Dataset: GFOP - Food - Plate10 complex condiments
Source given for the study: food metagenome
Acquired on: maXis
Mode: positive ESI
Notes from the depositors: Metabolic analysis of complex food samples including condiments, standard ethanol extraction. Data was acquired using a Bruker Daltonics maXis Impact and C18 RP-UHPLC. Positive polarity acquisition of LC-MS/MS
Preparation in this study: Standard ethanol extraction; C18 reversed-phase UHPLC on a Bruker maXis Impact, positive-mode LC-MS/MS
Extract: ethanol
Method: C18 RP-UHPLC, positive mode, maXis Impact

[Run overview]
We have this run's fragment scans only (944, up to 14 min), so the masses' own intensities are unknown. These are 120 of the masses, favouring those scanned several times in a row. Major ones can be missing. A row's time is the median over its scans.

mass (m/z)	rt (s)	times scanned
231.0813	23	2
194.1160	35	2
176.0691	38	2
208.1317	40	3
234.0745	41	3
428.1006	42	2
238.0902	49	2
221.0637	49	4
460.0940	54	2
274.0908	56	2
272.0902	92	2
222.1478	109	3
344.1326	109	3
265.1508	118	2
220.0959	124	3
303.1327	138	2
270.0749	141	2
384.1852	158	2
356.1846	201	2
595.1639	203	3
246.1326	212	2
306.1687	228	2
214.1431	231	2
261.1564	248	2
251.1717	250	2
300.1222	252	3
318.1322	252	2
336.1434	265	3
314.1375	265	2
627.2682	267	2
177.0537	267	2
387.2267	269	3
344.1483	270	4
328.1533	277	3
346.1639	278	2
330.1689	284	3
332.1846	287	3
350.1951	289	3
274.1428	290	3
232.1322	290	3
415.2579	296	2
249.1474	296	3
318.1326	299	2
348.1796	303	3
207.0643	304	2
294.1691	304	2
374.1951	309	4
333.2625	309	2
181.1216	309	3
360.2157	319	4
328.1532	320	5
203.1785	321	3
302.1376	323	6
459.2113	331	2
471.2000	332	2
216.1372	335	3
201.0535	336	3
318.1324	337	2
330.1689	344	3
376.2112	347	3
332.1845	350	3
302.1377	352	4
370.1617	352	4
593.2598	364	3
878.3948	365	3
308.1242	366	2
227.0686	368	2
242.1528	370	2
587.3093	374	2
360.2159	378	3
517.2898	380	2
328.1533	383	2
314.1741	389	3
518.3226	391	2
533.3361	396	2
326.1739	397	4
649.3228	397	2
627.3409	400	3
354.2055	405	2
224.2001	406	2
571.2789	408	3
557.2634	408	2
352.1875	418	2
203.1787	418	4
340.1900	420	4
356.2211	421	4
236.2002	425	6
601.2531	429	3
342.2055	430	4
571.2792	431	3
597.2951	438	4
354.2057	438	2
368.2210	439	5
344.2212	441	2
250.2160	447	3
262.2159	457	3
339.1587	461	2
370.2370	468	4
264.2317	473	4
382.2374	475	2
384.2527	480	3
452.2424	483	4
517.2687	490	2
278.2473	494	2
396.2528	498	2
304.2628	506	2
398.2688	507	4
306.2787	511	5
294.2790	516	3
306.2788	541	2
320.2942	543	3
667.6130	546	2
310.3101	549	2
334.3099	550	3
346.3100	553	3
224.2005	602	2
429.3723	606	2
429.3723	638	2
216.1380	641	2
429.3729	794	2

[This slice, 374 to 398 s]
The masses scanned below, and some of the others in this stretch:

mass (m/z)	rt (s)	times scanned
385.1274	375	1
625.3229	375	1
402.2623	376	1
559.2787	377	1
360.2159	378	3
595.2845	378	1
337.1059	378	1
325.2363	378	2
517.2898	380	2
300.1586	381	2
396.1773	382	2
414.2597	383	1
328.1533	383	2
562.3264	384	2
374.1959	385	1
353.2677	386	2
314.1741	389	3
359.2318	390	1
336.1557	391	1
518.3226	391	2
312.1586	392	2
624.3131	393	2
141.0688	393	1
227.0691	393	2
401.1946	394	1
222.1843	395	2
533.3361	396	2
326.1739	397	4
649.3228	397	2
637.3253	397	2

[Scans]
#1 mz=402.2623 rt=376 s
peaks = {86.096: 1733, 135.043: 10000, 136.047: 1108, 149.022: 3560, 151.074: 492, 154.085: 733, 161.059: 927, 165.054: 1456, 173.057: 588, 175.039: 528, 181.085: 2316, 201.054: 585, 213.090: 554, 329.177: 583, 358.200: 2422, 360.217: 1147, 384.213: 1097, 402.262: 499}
Likely formula C24H35NO4 ([M+H]+, ion C24H36NO4+).
Peak assignments: 86.096 C5H12N+ | 149.022 C8H5O3+ | 151.074 C9H11O2+ | 154.085 C8H12NO2+ | 161.059 C10H9O2+ | 165.054 C9H9O3+ | 175.039 C10H7O3+ | 181.085 C10H13O3+ | 201.054 C12H9O3+ | 213.090 C14H13O2+ | 358.200 C21H28NO4+ | 360.217 C21H30NO4+ | 402.262 C24H36NO4+ (precursor)

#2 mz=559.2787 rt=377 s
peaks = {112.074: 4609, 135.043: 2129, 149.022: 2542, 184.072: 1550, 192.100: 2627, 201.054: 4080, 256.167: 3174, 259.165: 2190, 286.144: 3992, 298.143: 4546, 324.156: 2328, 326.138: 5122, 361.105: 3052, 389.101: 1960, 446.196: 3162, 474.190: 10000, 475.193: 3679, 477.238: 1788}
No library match. Tentative formulas, best first: C33H39N2O6+, score 0.11.

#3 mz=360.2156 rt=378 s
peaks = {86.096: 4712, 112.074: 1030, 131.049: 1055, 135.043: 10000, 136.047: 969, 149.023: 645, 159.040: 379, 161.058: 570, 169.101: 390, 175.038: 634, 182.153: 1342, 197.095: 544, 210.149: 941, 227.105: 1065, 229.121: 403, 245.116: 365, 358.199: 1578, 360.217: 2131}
Composition C21H30NO4+; not identified further. Class: Benzodioxoles.
Peak assignments: 86.096 C5H12N+ | 112.074 C6H10NO+ | 131.049 C9H7O+ | 149.023 C8H5O3+ | 161.058 C10H9O2+ | 175.038 C10H7O3+ | 182.153 C11H20NO+ | 197.095 C14H13O+ | 210.149 C12H20NO2+ | 227.105 C15H15O2+ | 229.121 C15H17O2+ | 360.217 C21H30NO4+ (precursor)

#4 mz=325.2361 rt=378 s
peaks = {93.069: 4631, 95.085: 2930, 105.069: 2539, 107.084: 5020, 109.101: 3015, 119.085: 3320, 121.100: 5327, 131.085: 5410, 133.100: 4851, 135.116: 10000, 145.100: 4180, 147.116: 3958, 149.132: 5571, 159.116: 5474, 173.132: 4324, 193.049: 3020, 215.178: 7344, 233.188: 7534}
Likely the lipid MG 16:3 (C19H32O4, [M+H]+).
Peak assignments: 93.069 C7H9+ | 95.085 C7H11+ | 105.069 C8H9+ | 107.084 C8H11+ | 109.101 C8H13+ | 119.085 C9H11+ | 121.100 C9H13+ | 131.085 C10H11+ | 133.100 C10H13+ | 135.116 C10H15+ | 145.100 C11H13+ | 147.116 C11H15+ | 149.132 C11H17+ | 159.116 C12H15+ | 173.132 C13H17+ | 215.178 C16H23+ | 233.188 C16H25O+

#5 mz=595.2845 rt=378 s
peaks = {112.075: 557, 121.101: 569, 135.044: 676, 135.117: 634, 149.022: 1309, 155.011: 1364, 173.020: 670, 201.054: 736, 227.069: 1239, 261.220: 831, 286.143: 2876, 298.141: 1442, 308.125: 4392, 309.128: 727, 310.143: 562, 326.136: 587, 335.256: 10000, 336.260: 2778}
Tentatively the lipid LPI 18:3 (C27H47O12P, [M+H]+). This scan alone may not settle the call.
Peak assignments: 121.101 C9H13+ | 149.022 C8H5O3+ | 155.011 C3H8O5P+ | 173.020 C3H10O6P+ | 201.054 C12H9O3+ | 227.069 C14H11O3+ | 261.220 C18H29O+ | 298.141 C15H22O6+• | 308.125 C16H20O6+• | 335.256 C21H35O3+

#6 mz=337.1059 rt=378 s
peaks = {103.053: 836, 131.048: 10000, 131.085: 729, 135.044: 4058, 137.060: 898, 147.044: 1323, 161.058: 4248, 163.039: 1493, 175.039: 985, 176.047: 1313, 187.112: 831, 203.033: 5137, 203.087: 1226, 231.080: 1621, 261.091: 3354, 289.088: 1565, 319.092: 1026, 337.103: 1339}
[M+H-H2O]+ of C20H18O6; best candidate, uncertain: Hinokinin, O=C1OCC(Cc2ccc3c(c2)OCO3)C1Cc1ccc2c(c1)OCO2. Class: Furanoid lignans.
Peak assignments: 103.053 C8H7+ | 131.048 C9H7O+ | 131.085 C10H11+ | 147.044 C9H7O2+ | 163.039 C9H7O3+ | 175.039 C10H7O3+ | 176.047 C10H8O3+• | 203.033 C11H7O4+ | 231.080 C17H11O+ | 261.091 C18H13O2+ | 337.103 C20H17O5+ (precursor)
Possible structures for C20H18O6 [M+H-H2O]+ (probability): 0.60 Hinokinin, O=C1OCC(Cc2ccc3c(c2)OCO3)C1Cc1ccc2c(c1)OCO2 | 0.40 not listed

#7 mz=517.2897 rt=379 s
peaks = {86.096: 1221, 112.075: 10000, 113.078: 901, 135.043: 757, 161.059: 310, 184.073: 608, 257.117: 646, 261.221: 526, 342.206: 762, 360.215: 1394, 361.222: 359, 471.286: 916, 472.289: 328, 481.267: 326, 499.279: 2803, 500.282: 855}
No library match. Tentative formulas, best first: C28H41N2O7+, score 0.88. If right, neutral C28H40N2O7, [M+H]+. Assuming C28H41N2O7+: peaks explained: 499.279 C28H39N2O6+, 360.215 C21H30NO4+, 342.206 C21H28NO3+, 261.221 C18H29O+, 257.117 C16H17O3+, 112.075 C6H10NO+, 86.096 C5H12N+. Mass differences fit H2O to 499.279.

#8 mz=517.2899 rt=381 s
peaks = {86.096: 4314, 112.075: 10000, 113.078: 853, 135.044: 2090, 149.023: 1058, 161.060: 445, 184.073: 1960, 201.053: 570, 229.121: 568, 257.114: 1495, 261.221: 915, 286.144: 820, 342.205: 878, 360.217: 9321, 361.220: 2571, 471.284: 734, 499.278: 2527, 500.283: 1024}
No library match. No formula scored well. Mass differences fit H2O to 499.278. Fragments with one fitting formula: 86.096 C5H12N+.

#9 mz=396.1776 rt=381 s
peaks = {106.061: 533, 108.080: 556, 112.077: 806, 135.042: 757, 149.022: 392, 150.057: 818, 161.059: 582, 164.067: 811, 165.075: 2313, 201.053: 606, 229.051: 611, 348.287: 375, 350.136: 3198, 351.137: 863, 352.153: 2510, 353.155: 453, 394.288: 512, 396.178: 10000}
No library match. No formula scored well. Mass differences fit C2H6O to 350.136. Fragments with one fitting formula: 108.080 C7H10N+.

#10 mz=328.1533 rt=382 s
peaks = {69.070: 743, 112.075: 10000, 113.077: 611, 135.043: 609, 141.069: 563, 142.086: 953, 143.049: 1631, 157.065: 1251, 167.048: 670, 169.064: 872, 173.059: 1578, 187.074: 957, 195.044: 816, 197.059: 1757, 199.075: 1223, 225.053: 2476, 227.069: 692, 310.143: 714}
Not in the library, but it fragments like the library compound (O=C(C1OC1C=Cc1ccc2c(c1)OCO2)N1CCCCC1) offset by +26.0157 = +C2H2. So [M+H]+ of C19H21NO4. Treat the relationship as a lead only.
Peak assignments: 112.075 C6H10NO+ | 141.069 C11H9+ | 142.086 C7H12NO2+ | 143.049 C10H7O+ | 157.065 C11H9O+ | 167.048 C12H7O+ | 169.064 C12H9O+ | 173.059 C11H9O2+ | 187.074 C12H11O2+ | 195.044 C13H7O2+ | 197.059 C13H9O2+ | 199.075 C13H11O2+ | 225.053 C14H9O3+ | 227.069 C14H11O3+ | 310.143 C19H20NO3+

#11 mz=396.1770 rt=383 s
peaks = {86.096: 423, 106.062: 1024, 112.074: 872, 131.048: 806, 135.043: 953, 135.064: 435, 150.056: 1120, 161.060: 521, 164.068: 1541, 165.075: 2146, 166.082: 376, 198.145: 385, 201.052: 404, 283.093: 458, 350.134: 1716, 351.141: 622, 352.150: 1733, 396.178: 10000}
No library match. No formula scored well. Mass differences fit C2H6O to 350.134. Fragments with one fitting formula: 86.096 C5H12N+. Possible markers: 86.096 (leucine or isoleucine immonium).

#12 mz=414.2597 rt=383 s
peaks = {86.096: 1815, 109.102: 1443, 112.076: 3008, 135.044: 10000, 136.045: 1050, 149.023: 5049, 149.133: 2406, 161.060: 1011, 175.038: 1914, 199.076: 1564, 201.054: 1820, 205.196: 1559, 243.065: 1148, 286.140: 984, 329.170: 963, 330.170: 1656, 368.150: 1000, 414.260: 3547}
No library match. Tentative formulas, best first: C18H41NO7P+, score 0.15. Fragments with one fitting formula: 149.133 C11H17+, 112.076 C6H10NO+, 109.102 C8H13+, 86.096 C5H12N+. Possible markers: 86.096 (leucine or isoleucine immonium).

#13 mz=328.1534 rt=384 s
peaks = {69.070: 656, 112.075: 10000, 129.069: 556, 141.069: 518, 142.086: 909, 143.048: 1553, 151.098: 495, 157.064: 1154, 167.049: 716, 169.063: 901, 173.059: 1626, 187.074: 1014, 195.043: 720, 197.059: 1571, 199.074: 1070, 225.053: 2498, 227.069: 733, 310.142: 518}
Level 3: related to the [M+H]+ ion of a known compound, O=C(C1OC1C=Cc1ccc2c(c1)OCO2)N1CCCCC1, with +C2H2 (+26.0157 Da). That gives C19H21NO4 ([M+H]+). The link is tentative.
Peak assignments: 112.075 C6H10NO+ | 129.069 C10H9+ | 141.069 C11H9+ | 142.086 C7H12NO2+ | 143.048 C10H7O+ | 157.064 C11H9O+ | 167.049 C12H7O+ | 169.063 C12H9O+ | 173.059 C11H9O2+ | 187.074 C12H11O2+ | 195.043 C13H7O2+ | 197.059 C13H9O2+ | 199.074 C13H11O2+ | 225.053 C14H9O3+ | 227.069 C14H11O3+ | 310.142 C19H20NO3+

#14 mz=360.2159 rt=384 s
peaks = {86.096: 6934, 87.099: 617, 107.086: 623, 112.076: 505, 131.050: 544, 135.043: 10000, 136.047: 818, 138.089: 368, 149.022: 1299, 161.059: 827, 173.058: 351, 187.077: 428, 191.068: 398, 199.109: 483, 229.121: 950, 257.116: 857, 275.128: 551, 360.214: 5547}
Composition C21H30NO4+; not identified further. Class: Benzodioxoles.
Peak assignments: 86.096 C5H12N+ | 107.086 C8H11+ | 112.076 C6H10NO+ | 149.022 C8H5O3+ | 161.059 C10H9O2+ | 229.121 C15H17O2+ | 257.116 C16H17O3+ | 360.214 C21H30NO4+ (precursor)

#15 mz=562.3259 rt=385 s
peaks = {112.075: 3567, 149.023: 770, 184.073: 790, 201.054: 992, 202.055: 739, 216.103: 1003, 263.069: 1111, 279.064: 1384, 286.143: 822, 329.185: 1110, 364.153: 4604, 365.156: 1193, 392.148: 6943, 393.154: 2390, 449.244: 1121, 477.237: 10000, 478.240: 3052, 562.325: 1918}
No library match. Tentative formulas, best first: C33H44N3O5+, score 0.18.

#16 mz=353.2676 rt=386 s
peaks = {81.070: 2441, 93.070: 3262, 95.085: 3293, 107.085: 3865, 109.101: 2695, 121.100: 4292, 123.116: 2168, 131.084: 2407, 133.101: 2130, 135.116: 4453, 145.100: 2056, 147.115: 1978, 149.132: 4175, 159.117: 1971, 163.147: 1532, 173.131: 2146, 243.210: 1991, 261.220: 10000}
Composition C21H37O4+; not identified further.
Peak assignments: 81.070 C6H9+ | 93.070 C7H9+ | 95.085 C7H11+ | 107.085 C8H11+ | 109.101 C8H13+ | 121.100 C9H13+ | 123.116 C9H15+ | 133.101 C10H13+ | 135.116 C10H15+ | 145.100 C11H13+ | 147.115 C11H15+ | 149.132 C11H17+ | 159.117 C12H15+ | 163.147 C12H19+ | 173.131 C13H17+ | 243.210 C18H27+ | 261.220 C18H29O+

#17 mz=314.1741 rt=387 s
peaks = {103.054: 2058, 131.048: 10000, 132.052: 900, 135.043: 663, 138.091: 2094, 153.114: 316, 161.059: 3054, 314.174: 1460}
Composition C19H24NO3+; not identified further. Class: Benzodioxoles.
Peak assignments: 103.054 C8H7+ | 131.048 C9H7O+ | 138.091 C8H12NO+ | 161.059 C10H9O2+ | 314.174 C19H24NO3+ (precursor)

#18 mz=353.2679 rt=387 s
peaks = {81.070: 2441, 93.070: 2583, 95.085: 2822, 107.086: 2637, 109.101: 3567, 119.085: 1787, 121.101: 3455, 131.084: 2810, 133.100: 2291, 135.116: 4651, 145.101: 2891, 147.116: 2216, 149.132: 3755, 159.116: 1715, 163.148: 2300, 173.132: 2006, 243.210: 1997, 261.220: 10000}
Composition C21H37O4+; not identified further. Class: Fatty Acyls.
Peak assignments: 81.070 C6H9+ | 93.070 C7H9+ | 95.085 C7H11+ | 109.101 C8H13+ | 119.085 C9H11+ | 121.101 C9H13+ | 131.084 C10H11+ | 133.100 C10H13+ | 135.116 C10H15+ | 145.101 C11H13+ | 147.116 C11H15+ | 149.132 C11H17+ | 159.116 C12H15+ | 163.148 C12H19+ | 173.132 C13H17+ | 243.210 C18H27+ | 261.220 C18H29O+

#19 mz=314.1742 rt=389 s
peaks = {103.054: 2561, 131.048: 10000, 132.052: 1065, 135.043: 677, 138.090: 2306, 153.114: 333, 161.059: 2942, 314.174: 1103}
Composition C19H24NO3+; not identified further.
Peak assignments: 103.054 C8H7+ | 131.048 C9H7O+ | 138.090 C8H12NO+ | 161.059 C10H9O2+ | 314.174 C19H24NO3+ (precursor)

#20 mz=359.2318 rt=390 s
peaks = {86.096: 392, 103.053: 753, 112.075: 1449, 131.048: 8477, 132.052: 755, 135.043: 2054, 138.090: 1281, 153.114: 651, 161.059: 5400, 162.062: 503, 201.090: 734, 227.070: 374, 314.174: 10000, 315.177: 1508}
Level 4: C21H30N2O3 | [M+H]+.
Peak assignments: 103.053 C8H7+ | 112.075 C6H10NO+ | 131.048 C9H7O+ | 138.090 C8H12NO+ | 161.059 C10H9O2+ | 201.090 C13H13O2+ | 314.174 C19H24NO3+

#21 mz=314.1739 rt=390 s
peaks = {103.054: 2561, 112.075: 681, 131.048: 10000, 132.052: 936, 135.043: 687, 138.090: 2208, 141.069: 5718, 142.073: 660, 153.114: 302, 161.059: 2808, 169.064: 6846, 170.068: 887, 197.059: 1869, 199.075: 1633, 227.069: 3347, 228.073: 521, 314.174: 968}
Composition C19H24NO3+; not identified further. Class: Benzodioxoles.
Peak assignments: 103.054 C8H7+ | 112.075 C6H10NO+ | 131.048 C9H7O+ | 138.090 C8H12NO+ | 141.069 C11H9+ | 161.059 C10H9O2+ | 169.064 C12H9O+ | 197.059 C13H9O2+ | 199.075 C13H11O2+ | 227.069 C14H11O3+ | 314.174 C19H24NO3+ (precursor)

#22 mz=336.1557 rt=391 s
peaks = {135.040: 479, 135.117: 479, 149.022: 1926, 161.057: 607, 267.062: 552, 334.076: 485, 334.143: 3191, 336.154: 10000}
Composition C19H23NNaO3+; not identified further. This ion alone may not settle the call.

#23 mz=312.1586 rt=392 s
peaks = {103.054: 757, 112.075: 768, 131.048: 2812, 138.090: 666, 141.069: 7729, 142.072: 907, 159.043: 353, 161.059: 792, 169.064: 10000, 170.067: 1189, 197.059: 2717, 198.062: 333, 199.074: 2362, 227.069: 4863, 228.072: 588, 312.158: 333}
Composition C19H22NO3+; not identified further. Class: Benzodioxoles.
Peak assignments: 103.054 C8H7+ | 112.075 C6H10NO+ | 131.048 C9H7O+ | 138.090 C8H12NO+ | 141.069 C11H9+ | 161.059 C10H9O2+ | 169.064 C12H9O+ | 197.059 C13H9O2+ | 199.074 C13H11O2+ | 227.069 C14H11O3+ | 312.158 C19H22NO3+ (precursor)

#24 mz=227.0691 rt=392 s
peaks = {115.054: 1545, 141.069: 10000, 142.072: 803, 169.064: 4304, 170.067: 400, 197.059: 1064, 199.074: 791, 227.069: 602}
Composition C14H11O3+; not identified further.
Peak assignments: 115.054 C9H7+ | 141.069 C11H9+ | 169.064 C12H9O+ | 197.059 C13H9O2+ | 199.074 C13H11O2+ | 227.069 C14H11O3+ (precursor)

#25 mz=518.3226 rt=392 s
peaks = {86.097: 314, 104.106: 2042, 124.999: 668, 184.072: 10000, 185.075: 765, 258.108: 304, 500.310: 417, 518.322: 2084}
[M+H]+ of LPC 18:3, C26H48NO7P (rule-based lipid annotation). Double-bond position and branching are not determined.
Peak assignments: 104.106 C5H14NO+ | 124.999 C2H6O4P+ | 184.072 C5H15NO4P+ | 500.310 C26H47NO6P+ | 518.322 C26H49NO7P+ (precursor)

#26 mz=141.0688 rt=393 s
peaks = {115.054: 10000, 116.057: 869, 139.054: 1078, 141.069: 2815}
Composition C11H9+; not identified further.
Peak assignments: 115.054 C9H7+ | 141.069 C11H9+ (precursor)

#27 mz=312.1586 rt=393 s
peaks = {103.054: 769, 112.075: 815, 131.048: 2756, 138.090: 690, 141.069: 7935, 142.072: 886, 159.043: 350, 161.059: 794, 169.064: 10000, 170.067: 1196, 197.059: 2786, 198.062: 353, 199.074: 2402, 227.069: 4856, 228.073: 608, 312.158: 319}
Composition C19H22NO3+; not identified further. Class: Benzodioxoles.
Peak assignments: 103.054 C8H7+ | 112.075 C6H10NO+ | 131.048 C9H7O+ | 138.090 C8H12NO+ | 141.069 C11H9+ | 161.059 C10H9O2+ | 169.064 C12H9O+ | 197.059 C13H9O2+ | 199.074 C13H11O2+ | 227.069 C14H11O3+ | 312.158 C19H22NO3+ (precursor)

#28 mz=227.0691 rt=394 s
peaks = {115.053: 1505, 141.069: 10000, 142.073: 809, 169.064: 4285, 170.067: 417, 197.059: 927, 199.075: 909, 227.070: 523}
Composition C14H11O3+; not identified further.
Peak assignments: 115.053 C9H7+ | 141.069 C11H9+ | 169.064 C12H9O+ | 197.059 C13H9O2+ | 199.075 C13H11O2+ | 227.070 C14H11O3+ (precursor)

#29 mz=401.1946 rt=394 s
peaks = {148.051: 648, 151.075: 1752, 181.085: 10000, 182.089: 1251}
Likely formula C23H28O6 ([M+H]+, ion C23H29O6+).
Peak assignments: 151.075 C9H11O2+ | 181.085 C10H13O3+

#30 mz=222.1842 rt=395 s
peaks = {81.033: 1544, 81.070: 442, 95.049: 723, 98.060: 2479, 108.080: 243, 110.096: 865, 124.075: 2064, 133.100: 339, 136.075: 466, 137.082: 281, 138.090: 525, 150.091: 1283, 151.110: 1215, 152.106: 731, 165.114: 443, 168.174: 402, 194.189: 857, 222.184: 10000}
Composition C14H24NO+; not identified further. Class: Pyrrolidines.
Peak assignments: 81.033 C5H5O+ | 81.070 C6H9+ | 95.049 C6H7O+ | 98.060 C5H8NO+ | 108.080 C7H10N+ | 110.096 C7H12N+ | 124.075 C7H10NO+ | 133.100 C10H13+ | 136.075 C8H10NO+ | 137.082 C8H11NO+• | 138.090 C8H12NO+ | 150.091 C9H12NO+ | 151.110 C10H15O+ | 152.106 C9H14NO+ | 165.114 C10H15NO+• | 168.174 C11H22N+ | 194.189 C13H24N+ | 222.184 C14H24NO+ (precursor)

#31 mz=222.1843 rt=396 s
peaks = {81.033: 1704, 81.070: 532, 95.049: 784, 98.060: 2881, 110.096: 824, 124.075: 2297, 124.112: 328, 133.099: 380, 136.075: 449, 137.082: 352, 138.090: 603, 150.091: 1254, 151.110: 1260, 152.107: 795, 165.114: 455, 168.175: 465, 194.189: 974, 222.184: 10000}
Likely the lipid FA 10:2 amide of pyrrolidine (C14H23NO, [M+H]+).
Peak assignments: 81.033 C5H5O+ | 81.070 C6H9+ | 95.049 C6H7O+ | 98.060 C5H8NO+ | 110.096 C7H12N+ | 124.075 C7H10NO+ | 124.112 C8H14N+ | 136.075 C8H10NO+ | 138.090 C8H12NO+ | 150.091 C9H12NO+ | 152.107 C9H14NO+ | 165.114 C10H15NO+• | 168.175 C11H22N+ | 194.189 C13H24N+ | 222.184 C14H24NO+ (precursor)

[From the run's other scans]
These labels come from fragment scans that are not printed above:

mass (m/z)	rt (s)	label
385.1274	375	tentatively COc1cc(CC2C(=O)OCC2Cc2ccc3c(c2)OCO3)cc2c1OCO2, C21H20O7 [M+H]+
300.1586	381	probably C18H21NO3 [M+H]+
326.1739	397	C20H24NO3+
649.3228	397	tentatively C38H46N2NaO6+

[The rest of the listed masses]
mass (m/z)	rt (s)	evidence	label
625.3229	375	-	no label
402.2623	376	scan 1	probably C24H35NO4 [M+H]+
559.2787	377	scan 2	no label
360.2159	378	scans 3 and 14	C21H30NO4+
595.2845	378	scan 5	tentatively LPI 18:3, C27H47O12P [M+H]+
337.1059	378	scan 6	tentatively Hinokinin, C20H18O6 [M+H-H2O]+
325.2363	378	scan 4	likely MG 16:3, C19H32O4 [M+H]+
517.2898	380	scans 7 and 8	no label
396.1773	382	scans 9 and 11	no label
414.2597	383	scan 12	no label
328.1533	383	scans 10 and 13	probably C19H21NO4 [M+H]+
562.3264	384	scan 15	no label
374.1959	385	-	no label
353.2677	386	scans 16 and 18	C21H37O4+
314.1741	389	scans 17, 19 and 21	C19H24NO3+
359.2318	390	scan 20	probably C21H30N2O3 [M+H]+
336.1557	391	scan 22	probably C19H23NNaO3+
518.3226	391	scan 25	LPC 18:3, C26H48NO7P [M+H]+
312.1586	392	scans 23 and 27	C19H22NO3+
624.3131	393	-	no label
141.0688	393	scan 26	C11H9+
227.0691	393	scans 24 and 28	C14H11O3+
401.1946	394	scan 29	probably C23H28O6 [M+H]+
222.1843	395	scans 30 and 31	likely FA 10:2 amide of pyrrolidine, C14H23NO [M+H]+
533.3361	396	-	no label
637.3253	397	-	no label